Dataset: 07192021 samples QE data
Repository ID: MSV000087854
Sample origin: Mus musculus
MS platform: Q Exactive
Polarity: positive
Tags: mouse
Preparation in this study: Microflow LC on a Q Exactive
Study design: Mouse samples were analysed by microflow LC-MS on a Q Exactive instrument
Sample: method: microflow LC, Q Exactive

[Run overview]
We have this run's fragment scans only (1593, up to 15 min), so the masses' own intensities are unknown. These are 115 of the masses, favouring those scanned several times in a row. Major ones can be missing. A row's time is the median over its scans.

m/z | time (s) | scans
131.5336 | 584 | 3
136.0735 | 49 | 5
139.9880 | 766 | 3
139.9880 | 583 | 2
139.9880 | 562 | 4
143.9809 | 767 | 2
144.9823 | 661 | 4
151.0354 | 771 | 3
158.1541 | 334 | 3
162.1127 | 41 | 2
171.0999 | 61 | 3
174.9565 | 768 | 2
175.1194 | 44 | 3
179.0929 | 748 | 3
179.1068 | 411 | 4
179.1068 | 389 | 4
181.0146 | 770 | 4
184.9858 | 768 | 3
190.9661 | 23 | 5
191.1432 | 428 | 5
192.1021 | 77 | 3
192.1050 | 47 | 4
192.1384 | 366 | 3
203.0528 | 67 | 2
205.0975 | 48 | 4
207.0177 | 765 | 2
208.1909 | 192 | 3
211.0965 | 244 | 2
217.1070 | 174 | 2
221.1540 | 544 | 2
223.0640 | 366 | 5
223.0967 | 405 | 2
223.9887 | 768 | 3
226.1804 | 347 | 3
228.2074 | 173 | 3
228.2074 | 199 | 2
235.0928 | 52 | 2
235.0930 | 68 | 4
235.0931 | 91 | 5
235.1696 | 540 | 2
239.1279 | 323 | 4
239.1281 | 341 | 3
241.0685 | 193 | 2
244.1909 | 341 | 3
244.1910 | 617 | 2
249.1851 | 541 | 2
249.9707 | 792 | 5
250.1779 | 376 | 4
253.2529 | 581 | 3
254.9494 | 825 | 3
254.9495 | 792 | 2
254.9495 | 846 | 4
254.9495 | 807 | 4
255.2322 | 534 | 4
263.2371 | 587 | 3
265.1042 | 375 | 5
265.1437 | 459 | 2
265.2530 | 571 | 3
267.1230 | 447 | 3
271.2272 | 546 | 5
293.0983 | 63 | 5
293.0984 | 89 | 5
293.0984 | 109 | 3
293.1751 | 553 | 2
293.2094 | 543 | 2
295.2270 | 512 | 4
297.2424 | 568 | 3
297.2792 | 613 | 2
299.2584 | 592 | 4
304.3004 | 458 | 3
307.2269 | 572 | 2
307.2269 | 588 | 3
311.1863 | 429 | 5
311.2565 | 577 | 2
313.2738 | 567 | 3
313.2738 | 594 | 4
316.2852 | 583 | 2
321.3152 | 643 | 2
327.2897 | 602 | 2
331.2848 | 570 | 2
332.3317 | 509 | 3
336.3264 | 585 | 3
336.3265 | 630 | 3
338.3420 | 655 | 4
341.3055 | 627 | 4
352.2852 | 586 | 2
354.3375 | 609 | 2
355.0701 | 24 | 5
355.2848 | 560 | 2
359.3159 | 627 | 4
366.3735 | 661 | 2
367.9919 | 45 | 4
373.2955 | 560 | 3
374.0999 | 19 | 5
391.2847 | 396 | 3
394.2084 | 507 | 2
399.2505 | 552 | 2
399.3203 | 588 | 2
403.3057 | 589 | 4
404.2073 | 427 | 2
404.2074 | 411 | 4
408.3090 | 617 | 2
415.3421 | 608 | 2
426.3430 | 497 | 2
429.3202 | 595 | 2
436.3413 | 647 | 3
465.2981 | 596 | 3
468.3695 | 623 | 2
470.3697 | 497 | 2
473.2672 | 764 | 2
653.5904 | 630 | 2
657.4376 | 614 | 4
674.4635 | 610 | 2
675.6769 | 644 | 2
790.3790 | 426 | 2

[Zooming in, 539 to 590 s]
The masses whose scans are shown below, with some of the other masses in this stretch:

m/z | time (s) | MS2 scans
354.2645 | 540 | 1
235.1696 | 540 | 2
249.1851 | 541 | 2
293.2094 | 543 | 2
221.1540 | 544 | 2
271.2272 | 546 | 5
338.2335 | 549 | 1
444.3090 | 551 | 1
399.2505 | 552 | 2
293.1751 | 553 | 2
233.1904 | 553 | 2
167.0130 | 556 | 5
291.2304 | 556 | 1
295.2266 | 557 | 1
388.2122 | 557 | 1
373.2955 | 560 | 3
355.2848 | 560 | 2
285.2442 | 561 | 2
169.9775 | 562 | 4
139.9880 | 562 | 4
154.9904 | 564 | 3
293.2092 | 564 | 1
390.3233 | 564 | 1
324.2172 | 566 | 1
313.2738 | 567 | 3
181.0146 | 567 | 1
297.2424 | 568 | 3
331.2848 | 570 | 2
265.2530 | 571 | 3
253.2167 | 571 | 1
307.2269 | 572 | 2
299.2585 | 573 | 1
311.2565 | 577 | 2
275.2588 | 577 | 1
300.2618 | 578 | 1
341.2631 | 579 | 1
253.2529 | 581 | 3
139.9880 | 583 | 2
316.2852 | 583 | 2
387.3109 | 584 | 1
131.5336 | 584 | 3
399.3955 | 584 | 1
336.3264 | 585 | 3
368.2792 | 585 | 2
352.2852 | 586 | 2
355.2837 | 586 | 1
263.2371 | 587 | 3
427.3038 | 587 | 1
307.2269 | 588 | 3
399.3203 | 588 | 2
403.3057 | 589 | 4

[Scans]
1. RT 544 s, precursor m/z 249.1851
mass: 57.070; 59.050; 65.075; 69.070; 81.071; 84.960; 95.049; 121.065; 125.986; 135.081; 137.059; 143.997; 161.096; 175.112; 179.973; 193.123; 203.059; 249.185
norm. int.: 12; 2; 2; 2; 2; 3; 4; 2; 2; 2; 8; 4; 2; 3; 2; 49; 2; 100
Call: Likely 3',5'-Bis(tert-butyl)-4'-hydroxyacetophenone, CC(=O)c1cc(C(C)(C)C)c(O)c(C(C)(C)C)c1 (C16H24O2, [M+H]+).
Ranked candidates for C16H24O2 [M+H]+:
- 3',5'-Bis(tert-butyl)-4'-hydroxyacetophenone, CC(=O)c1cc(C(C)(C)C)c(O)c(C(C)(C)C)c1 (73%)
- 1-(3,5-ditert-butyl-2-hydroxyphenyl)ethanone, CC(=O)c1cc(C(C)(C)C)cc(C(C)(C)C)c1O (3%)
- 7-tert-butyl-2,2,8-trimethyl-3,4-dihydrochromen-6-ol, Cc1c2c(cc(O)c1C(C)(C)C)CCC(C)(C)O2 (3%)
- none of these (21%)
Peak assignments:
- 249.185: precursor
- 193.123: C12H17O2+ from *c1cc(C(C)=O)cc(C(C)(C)C)c1O
- 175.112: C12H15O+ loss of C4H10O
- 161.096: C11H13O+ loss of C5H12O
- 137.059: C8H9O2+ loss of C8H16
- 135.081: C9H11O+ loss of C7H14O
- 121.065: C8H9O+ loss of C8H16O
- 95.049: C6H7O+ loss of C10H18O
- 81.071: C6H9+ loss of C10H16O2
- 57.070: C4H9+ from *C(C)(C)C

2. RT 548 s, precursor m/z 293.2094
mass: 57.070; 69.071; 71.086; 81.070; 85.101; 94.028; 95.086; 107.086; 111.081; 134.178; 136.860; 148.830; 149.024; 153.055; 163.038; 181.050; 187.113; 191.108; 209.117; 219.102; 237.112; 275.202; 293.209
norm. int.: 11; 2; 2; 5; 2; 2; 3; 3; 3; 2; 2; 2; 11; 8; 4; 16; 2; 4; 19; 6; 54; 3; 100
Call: Ion formula C16H30NaO3+; adduct and structure open. This ion alone may not settle the call.

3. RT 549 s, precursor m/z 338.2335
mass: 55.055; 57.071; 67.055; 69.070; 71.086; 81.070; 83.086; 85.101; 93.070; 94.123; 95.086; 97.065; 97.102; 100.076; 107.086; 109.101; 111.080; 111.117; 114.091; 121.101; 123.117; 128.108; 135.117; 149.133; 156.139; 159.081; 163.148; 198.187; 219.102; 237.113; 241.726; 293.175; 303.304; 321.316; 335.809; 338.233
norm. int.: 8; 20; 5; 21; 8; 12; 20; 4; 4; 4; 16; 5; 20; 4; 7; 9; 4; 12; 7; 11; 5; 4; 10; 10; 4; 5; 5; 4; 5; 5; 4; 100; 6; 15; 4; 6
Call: Neutral losses: C2H7N to 293.175. Ranked ion formulas (unconfirmed): C19H32NO4+ 0.61. Assuming C19H32NO4+: fragments: 293.175 C17H25O4+, 237.113 C13H17O4+, 163.148 C12H19+, 159.081 C11H11O+, 149.133 C11H17+, 135.117 C10H15+, 123.117 C9H15+, 121.101 C9H13+, 111.117 C8H15+, 109.101 C8H13+, 107.086 C8H11+, 97.102 C7H13+, 97.065 C6H9O+, 95.086 C7H11+, 93.070 C7H9+, 85.101 C6H13+, 83.086 C6H11+, 81.070 C6H9+, 71.086 C5H11+, 69.070 C5H9+, 67.055 C5H7+, 57.071 C4H9+, 55.055 C4H7+.

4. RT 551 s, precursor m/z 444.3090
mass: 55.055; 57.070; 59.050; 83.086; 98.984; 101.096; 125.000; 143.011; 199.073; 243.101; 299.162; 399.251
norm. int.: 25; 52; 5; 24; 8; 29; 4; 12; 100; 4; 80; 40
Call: Ion C20H47NO7P+, likely [M+NH4]+ of C20H43O7P; structure open. Likely class: Organic phosphoric acids and derivatives.
Peak assignments:
- 399.251: C18H40O7P+ loss of C2H7N
- 299.162: C12H28O6P+ loss of C8H19NO
- 199.073: C6H16O5P+
- 143.011: C2H8O5P+
- 101.096: C6H13O+
- 98.984: H4O4P+
- 83.086: C6H11+
- 59.050: C3H7O+
- 57.070: C4H9+
- 55.055: C4H7+

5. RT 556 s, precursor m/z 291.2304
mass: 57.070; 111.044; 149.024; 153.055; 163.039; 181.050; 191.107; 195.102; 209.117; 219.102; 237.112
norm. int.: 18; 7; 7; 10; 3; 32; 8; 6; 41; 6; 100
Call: Tentative composition C17H32NaO2+. This ion alone may not settle the call. Much of the strong signal is not assigned to this ion.

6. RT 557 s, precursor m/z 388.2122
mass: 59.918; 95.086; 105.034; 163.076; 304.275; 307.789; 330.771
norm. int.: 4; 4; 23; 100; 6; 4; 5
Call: Tentative composition C22H30NO5+.
Peak assignments:
- 163.076: C10H11O2+
- 105.034: C7H5O+
- 95.086: C7H11+

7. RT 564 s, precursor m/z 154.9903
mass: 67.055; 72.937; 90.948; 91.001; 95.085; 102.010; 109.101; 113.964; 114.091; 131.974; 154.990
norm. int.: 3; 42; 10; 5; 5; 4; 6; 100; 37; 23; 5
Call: Likely iron adduct ion: FeC4H7N2O+.

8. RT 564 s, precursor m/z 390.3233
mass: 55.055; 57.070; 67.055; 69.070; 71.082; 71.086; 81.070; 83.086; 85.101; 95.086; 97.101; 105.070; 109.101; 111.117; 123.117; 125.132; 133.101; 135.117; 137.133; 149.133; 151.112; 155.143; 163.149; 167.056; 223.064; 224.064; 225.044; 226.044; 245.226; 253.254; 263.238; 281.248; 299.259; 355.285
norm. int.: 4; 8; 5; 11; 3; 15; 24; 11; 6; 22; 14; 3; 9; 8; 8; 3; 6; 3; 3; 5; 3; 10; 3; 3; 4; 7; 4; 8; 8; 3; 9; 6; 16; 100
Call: Probably MG 18:1;O, C21H40O5, as [M+NH4]+.
Peak assignments:
- 355.285: C21H39O4+ loss of H2O + NH3
- 299.259: C18H35O3+ loss of C3H9NO2
- 281.248: C18H33O2+
- 263.238: C18H31O+
- 245.226: C18H29+
- 155.143: C10H19O+
- 149.133: C11H17+
- 133.101: C10H13+
- 123.117: C9H15+
- 111.117: C8H15+
- 109.101: C8H13+
- 97.101: C7H13+
- 95.086: C7H11+
- 85.101: C6H13+
- 83.086: C6H11+
- 81.070: C6H9+
- 71.086: C5H11+
- 69.070: C5H9+
- 67.055: C5H7+
- 57.070: C4H9+

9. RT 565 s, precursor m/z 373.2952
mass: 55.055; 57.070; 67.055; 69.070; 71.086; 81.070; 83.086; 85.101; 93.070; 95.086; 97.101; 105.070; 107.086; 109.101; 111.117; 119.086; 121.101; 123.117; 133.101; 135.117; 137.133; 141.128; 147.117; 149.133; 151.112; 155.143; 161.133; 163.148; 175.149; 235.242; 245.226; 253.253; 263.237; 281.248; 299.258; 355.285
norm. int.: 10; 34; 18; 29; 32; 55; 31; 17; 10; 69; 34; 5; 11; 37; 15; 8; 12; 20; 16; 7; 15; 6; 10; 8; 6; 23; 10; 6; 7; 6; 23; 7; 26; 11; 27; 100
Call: Appears at about the same time as scan 8, and together they fit one molecule, C21H40O5, as [M+NH4]+ there and [M+H]+ here. [M+H]+ of MG 18:1;O, C21H40O5.
Peak assignments:
- 355.285: C21H39O4+ loss of H2O
- 299.258: C18H35O3+ loss of C3H6O2
- 281.248: C18H33O2+ loss of C3H8O3
- 263.237: C18H31O+
- 253.253: C17H33O+ loss of C4H8O4
- 245.226: C18H29+
- 235.242: C17H31+ loss of C4H10O5
- 175.149: C13H19+
- 163.148: C12H19+
- 161.133: C12H17+
- 155.143: C10H19O+
- 151.112: C10H15O+
- 149.133: C11H17+
- 147.117: C11H15+
- 141.128: C9H17O+
- 137.133: C10H17+
- 135.117: C10H15+
- 133.101: C10H13+
- 123.117: C9H15+
- 121.101: C9H13+
- 119.086: C9H11+
- 111.117: C8H15+
- 109.101: C8H13+
- 107.086: C8H11+
- 105.070: C8H9+
- 97.101: C7H13+
- 95.086: C7H11+
- 93.070: C7H9+
- 85.101: C6H13+
- 83.086: C6H11+
- 81.070: C6H9+
- 71.086: C5H11+
- 69.070: C5H9+
- 67.055: C5H7+
- 57.070: C4H9+
- 55.055: C4H7+

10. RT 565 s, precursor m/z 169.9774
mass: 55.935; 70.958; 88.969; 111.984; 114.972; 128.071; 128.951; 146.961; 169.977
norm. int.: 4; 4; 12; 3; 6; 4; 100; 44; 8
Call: Reads as inorganic or metal-containing ion.

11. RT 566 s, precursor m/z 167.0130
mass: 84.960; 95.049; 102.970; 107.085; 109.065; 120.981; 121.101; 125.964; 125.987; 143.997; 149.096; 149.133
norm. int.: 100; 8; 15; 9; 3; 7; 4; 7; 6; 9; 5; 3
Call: Likely calcium adduct ion: CaC5H7N2O2+.

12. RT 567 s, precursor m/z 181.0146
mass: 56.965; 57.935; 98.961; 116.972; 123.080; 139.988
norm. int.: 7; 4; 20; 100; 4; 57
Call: Reads as inorganic or metal-containing ion.

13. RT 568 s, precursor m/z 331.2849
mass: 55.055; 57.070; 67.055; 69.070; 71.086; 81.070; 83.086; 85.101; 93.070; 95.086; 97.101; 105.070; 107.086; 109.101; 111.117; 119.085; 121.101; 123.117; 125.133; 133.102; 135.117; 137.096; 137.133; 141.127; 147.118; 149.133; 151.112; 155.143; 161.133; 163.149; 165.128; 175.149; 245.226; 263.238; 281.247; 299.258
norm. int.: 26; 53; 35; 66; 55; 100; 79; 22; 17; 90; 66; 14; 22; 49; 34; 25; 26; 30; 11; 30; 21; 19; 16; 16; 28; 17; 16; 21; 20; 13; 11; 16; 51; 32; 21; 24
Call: Ion C19H39O4+, likely [M+H]+ of C19H38O4; structure open. Likely class: Fatty Acyls.
Ranked candidates for C19H38O4 [M+H]+:
- methyl 9,18-dihydroxyoctadecanoate, COC(=O)CCCCCCCC(O)CCCCCCCCCO (18%)
- methyl 10,18-dihydroxyoctadecanoate, COC(=O)CCCCCCCCC(O)CCCCCCCCO (16%)
- methyl 9,10-dihydroxyoctadecanoate, CCCCCCCCC(O)C(O)CCCCCCCC(=O)OC (4%)
- none of these (62%)
Peak assignments:
- 299.258: C18H35O3+ loss of CH4O
- 281.247: C18H33O2+
- 263.238: C18H31O+
- 245.226: C18H29+
- 175.149: C13H19+
- 165.128: C11H17O+
- 163.149: C12H19+
- 161.133: C12H17+
- 155.143: C10H19O+ loss of C9H20O3
- 151.112: C10H15O+
- 149.133: C11H17+
- 147.118: C11H15+
- 141.127: C9H17O+ loss of C10H22O3
- 137.133: C10H17+
- 137.096: C9H13O+
- 135.117: C10H15+
- 133.102: C10H13+
- 125.133: C9H17+
- 123.117: C9H15+
- 121.101: C9H13+
- 119.085: C9H11+
- 111.117: C8H15+
- 109.101: C8H13+
- 107.086: C8H11+
- 105.070: C8H9+
- 97.101: C7H13+
- 95.086: C7H11+
- 93.070: C7H9+
- 85.101: C6H13+
- 83.086: C6H11+
- 81.070: C6H9+
- 71.086: C5H11+
- 69.070: C5H9+
- 67.055: C5H7+
- 57.070: C4H9+
- 55.055: C4H7+

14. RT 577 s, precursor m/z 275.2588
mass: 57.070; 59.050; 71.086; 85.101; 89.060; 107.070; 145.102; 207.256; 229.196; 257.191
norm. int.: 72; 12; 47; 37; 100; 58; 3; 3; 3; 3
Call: Likely 2-(2-dodecoxyethoxy)ethanol, CCCCCCCCCCCCOCCOCCO or a close isomer (C16H34O3, [M+H]+). Likely class: Organooxygen compounds.
Peak assignments:
- 107.070: C4H11O3+ loss of C12H24
- 85.101: C6H13+ loss of C10H22O3
- 71.086: C5H11+
- 59.050: C3H7O+
- 57.070: C4H9+

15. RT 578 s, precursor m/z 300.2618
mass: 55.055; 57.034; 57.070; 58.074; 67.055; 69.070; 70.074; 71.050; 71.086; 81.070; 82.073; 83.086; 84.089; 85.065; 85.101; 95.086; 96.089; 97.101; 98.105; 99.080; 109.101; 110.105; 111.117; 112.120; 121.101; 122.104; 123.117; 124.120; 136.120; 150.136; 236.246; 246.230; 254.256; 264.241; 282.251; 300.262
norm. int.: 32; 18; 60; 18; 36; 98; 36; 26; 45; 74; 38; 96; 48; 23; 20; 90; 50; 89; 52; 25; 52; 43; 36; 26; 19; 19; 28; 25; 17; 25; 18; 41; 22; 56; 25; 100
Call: Tentatively 5-Ketostearic acid, CCCCCCCCCCCCCC(=O)CCCC(=O)O or a related isomer (C18H34O3, [M+H]+). Likely class: Fatty Acyls. The selected precursor is its M+1 isotope peak.

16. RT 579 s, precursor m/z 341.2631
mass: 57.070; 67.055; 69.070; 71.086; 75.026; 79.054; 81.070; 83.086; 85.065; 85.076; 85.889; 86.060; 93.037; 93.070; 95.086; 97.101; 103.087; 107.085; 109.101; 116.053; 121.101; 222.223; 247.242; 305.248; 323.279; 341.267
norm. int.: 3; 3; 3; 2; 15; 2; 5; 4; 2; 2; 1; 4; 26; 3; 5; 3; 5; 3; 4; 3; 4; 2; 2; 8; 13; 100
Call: By mass alone: 121.101 C9H13+, 109.101 C8H13+, 107.085 C8H11+, 103.087 C4H11N2O+, 97.101 C7H13+, 95.086 C7H11+, 93.070 C7H9+, 86.060 C4H8NO+, 85.076 C4H9N2+, 85.065 C5H9O+, 83.086 C6H11+, 81.070 C6H9+, 79.054 C6H7+, 71.086 C5H11+, 69.070 C5H9+, 67.055 C5H7+, 57.070 C4H9+.

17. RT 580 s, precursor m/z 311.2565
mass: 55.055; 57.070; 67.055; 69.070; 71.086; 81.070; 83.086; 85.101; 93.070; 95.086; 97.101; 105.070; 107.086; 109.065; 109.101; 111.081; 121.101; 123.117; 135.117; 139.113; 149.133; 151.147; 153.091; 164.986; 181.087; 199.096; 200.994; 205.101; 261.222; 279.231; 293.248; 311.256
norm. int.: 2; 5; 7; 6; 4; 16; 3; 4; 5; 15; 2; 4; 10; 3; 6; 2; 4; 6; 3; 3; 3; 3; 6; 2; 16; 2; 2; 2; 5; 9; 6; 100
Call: Tentative composition C17H36NaO3+. This ion alone may not settle the call.
Peak assignments:
- 311.256: precursor
- 149.133: C11H17+
- 139.113: C9H15O+
- 135.117: C10H15+
- 123.117: C9H15+
- 121.101: C9H13+
- 111.081: C7H11O+
- 109.101: C8H13+
- 107.086: C8H11+
- 97.101: C7H13+
- 95.086: C7H11+
- 93.070: C7H9+
- 85.101: C6H13+
- 83.086: C6H11+
- 81.070: C6H9+
- 71.086: C5H11+
- 69.070: C5H9+
- 67.055: C5H7+
- 57.070: C4H9+
- 55.055: C4H7+

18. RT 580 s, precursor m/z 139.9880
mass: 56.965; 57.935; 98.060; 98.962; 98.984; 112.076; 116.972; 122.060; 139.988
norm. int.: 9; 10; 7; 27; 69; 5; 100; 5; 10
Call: Reads as inorganic or metal-containing ion.

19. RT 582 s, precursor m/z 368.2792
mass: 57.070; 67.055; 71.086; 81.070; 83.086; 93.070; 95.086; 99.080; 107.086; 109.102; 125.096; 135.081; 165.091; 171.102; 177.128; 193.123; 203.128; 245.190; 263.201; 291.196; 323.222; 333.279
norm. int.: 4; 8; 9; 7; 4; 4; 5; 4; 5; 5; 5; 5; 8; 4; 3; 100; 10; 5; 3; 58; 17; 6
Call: Tentative composition C21H38NO4+.
Peak assignments:
- 323.222: C19H31O4+ loss of C2H7N
- 291.196: C18H27O3+
- 203.128: C10H19O4+ loss of C11H19N
- 193.123: C12H17O2+ loss of C9H21NO2
- 171.102: C9H15O3+ loss of C12H23NO
- 165.091: C10H13O2+
- 135.081: C9H11O+
- 125.096: C8H13O+
- 109.102: C8H13+
- 107.086: C8H11+
- 99.080: C6H11O+
- 95.086: C7H11+
- 93.070: C7H9+
- 83.086: C6H11+
- 81.070: C6H9+
- 71.086: C5H11+
- 67.055: C5H7+
- 57.070: C4H9+

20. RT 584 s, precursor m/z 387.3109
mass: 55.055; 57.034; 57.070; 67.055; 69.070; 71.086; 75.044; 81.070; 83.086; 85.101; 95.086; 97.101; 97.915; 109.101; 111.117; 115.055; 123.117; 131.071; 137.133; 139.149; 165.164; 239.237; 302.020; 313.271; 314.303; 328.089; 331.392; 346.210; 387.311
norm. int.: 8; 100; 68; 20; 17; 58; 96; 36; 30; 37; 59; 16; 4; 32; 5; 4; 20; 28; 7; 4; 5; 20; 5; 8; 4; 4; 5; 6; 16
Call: Ion C22H43O5+, likely [M+H]+ of C22H42O5; structure open. Likely class: Glycerolipids.
Peak assignments:
- 387.311: precursor
- 239.237: C16H31O+ loss of C6H12O4
- 165.164: C12H21+
- 139.149: C10H19+
- 137.133: C10H17+
- 131.071: C6H11O3+
- 123.117: C9H15+
- 111.117: C8H15+
- 109.101: C8H13+
- 97.101: C7H13+
- 95.086: C7H11+
- 85.101: C6H13+
- 83.086: C6H11+
- 81.070: C6H9+
- 75.044: C3H7O2+
- 71.086: C5H11+
- 69.070: C5H9+
- 67.055: C5H7+
- 57.070: C4H9+
- 57.034: C3H5O+
- 55.055: C4H7+

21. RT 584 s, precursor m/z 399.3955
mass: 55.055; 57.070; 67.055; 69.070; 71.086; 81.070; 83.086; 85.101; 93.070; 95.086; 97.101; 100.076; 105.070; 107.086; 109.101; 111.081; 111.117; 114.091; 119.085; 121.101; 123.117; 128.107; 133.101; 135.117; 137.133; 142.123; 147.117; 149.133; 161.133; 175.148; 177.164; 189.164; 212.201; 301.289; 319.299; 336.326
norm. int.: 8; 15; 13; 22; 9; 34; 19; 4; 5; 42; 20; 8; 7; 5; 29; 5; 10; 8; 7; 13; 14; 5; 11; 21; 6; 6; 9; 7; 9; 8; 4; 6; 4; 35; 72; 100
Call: By mass alone: 161.133 C12H17+, 149.133 C11H17+, 147.117 C11H15+, 142.123 C8H16NO+, 137.133 C10H17+, 135.117 C10H15+, 133.101 C10H13+, 123.117 C9H15+, 121.101 C9H13+, 119.085 C9H11+, 114.091 C6H12NO+, 111.117 C8H15+, 111.081 C7H11O+, 109.101 C8H13+, 107.086 C8H11+, 105.070 C8H9+, 100.076 C5H10NO+, 97.101 C7H13+, 95.086 C7H11+, 83.086 C6H11+, 81.070 C6H9+, 71.086 C5H11+, 69.070 C5H9+, 67.055 C5H7+, 57.070 C4H9+. Ranked ion formulas (unconfirmed): C24H51N2O2+ 0.24.

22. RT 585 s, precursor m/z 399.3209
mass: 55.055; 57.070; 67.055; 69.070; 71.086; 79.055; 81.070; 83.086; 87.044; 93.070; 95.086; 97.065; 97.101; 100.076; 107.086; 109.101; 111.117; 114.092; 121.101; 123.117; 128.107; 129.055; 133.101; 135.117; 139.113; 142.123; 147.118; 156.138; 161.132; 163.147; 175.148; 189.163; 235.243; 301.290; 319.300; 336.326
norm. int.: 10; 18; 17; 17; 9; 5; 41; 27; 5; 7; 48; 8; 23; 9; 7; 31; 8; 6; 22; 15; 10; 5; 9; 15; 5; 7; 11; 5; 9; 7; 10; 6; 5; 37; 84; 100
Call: By mass alone: 161.132 C12H17+, 142.123 C8H16NO+, 135.117 C10H15+, 133.101 C10H13+, 129.055 C6H9O3+, 128.107 C7H14NO+, 123.117 C9H15+, 121.101 C9H13+, 114.092 C6H12NO+, 111.117 C8H15+, 109.101 C8H13+, 107.086 C8H11+, 100.076 C5H10NO+, 97.101 C7H13+, 97.065 C6H9O+, 95.086 C7H11+, 93.070 C7H9+, 83.086 C6H11+, 81.070 C6H9+, 71.086 C5H11+, 69.070 C5H9+, 67.055 C5H7+, 57.070 C4H9+, 55.055 C4H7+.

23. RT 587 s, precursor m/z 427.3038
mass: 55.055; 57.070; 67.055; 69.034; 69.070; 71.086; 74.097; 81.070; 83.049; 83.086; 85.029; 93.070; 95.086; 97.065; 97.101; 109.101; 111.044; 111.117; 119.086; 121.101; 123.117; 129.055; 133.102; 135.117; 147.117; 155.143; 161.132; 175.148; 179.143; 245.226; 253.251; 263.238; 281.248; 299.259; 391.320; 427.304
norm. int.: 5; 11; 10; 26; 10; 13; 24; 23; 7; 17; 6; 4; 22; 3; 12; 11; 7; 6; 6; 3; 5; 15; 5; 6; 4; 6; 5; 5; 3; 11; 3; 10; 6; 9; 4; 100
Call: By mass alone: 161.132 C12H17+, 147.117 C11H15+, 135.117 C10H15+, 133.102 C10H13+, 129.055 C6H9O3+, 123.117 C9H15+, 121.101 C9H13+, 119.086 C9H11+, 111.117 C8H15+, 111.044 C6H7O2+, 109.101 C8H13+, 97.101 C7H13+, 97.065 C6H9O+, 95.086 C7H11+, 93.070 C7H9+, 85.029 C4H5O2+, 83.086 C6H11+, 83.049 C5H7O+, 81.070 C6H9+, 74.097 C4H12N+, 71.086 C5H11+, 69.070 C5H9+, 69.034 C4H5O+, 67.055 C5H7+, 57.070 C4H9+.

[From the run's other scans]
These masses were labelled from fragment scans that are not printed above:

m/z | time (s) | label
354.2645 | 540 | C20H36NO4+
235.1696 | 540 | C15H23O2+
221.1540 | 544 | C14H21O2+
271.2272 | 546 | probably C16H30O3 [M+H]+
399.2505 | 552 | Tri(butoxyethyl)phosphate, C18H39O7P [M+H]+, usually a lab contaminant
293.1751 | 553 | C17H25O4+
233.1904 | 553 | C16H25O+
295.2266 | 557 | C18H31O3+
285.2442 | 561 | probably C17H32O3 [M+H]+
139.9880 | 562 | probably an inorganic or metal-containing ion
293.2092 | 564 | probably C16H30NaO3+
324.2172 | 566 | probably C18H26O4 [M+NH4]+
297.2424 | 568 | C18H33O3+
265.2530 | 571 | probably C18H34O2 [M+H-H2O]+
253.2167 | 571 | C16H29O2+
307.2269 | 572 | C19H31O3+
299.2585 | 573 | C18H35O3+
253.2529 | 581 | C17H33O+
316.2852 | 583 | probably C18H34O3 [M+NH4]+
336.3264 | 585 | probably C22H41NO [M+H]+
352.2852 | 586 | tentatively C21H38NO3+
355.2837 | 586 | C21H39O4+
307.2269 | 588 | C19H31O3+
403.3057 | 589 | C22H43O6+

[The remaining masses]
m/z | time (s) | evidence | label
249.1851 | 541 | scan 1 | likely 3',5'-Bis(tert-butyl)-4'-hydroxyacetophenone, C16H24O2 [M+H]+, usually a lab contaminant
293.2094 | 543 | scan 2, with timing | probably [M+Na]+ of the molecule that gives 271.2272 (C16H30O3)
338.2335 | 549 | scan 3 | unknown
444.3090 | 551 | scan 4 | probably C20H43O7P [M+NH4]+
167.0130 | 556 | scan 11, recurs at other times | probably a calcium adduct ion (perhaps background, or a peak's tail)
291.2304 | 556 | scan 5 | tentatively C17H32NaO2+ (the spectrum may be mixed)
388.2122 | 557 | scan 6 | tentatively C22H30NO5+
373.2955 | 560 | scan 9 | MG 18:1;O, C21H40O5 [M+H]+
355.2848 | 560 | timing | probably [M+H-H2O]+ of the molecule that gives 373.2955 (MG 18:1;O)
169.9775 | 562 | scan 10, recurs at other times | probably an inorganic or metal-containing ion (perhaps background, or a peak's tail)
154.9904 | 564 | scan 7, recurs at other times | probably an iron adduct ion (perhaps background, or a peak's tail)
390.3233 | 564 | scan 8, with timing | probably [M+NH4]+ of the molecule that gives 373.2955 (MG 18:1;O)
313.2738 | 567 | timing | probably [M+H-H2O]+ of the molecule that gives 331.2848 (C19H38O4)
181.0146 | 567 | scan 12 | probably an inorganic or metal-containing ion
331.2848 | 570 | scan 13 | probably C19H38O4 [M+H]+
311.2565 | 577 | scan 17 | tentatively C17H36NaO3+
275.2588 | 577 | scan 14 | likely 2-(2-dodecoxyethoxy)ethanol or an isomer, C16H34O3 [M+H]+, usually a lab contaminant
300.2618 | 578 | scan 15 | perhaps an isotope peak of C18H35O3+
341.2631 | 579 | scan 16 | unknown
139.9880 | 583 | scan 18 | probably an inorganic or metal-containing ion
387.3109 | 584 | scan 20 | probably C22H42O5 [M+H]+
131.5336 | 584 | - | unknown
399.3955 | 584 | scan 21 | unknown
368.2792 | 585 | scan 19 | tentatively C21H38NO4+
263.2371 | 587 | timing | probably [M+H-2H2O]+ of the molecule that gives 316.2852 (C18H34O3)
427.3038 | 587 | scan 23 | unknown
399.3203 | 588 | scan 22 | unknown

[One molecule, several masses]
- At 546 s, 2 masses probably come from one molecule, C16H30O3: 271.2272 [M+H]+ and 293.2094 [M+Na]+.
- At 560 s, 3 masses probably come from one molecule, MG 18:1;O (C21H40O5): 373.2955 [M+H]+, 390.3233 [M+NH4]+ and 355.2848 [M+H-H2O]+.
- At 570 s, 2 masses probably come from one molecule, C19H38O4: 331.2848 [M+H]+ and 313.2738 [M+H-H2O]+.
- At 583 s, 2 masses probably come from one molecule, C18H34O3: 316.2852 [M+NH4]+ and 263.2371 [M+H-2H2O]+.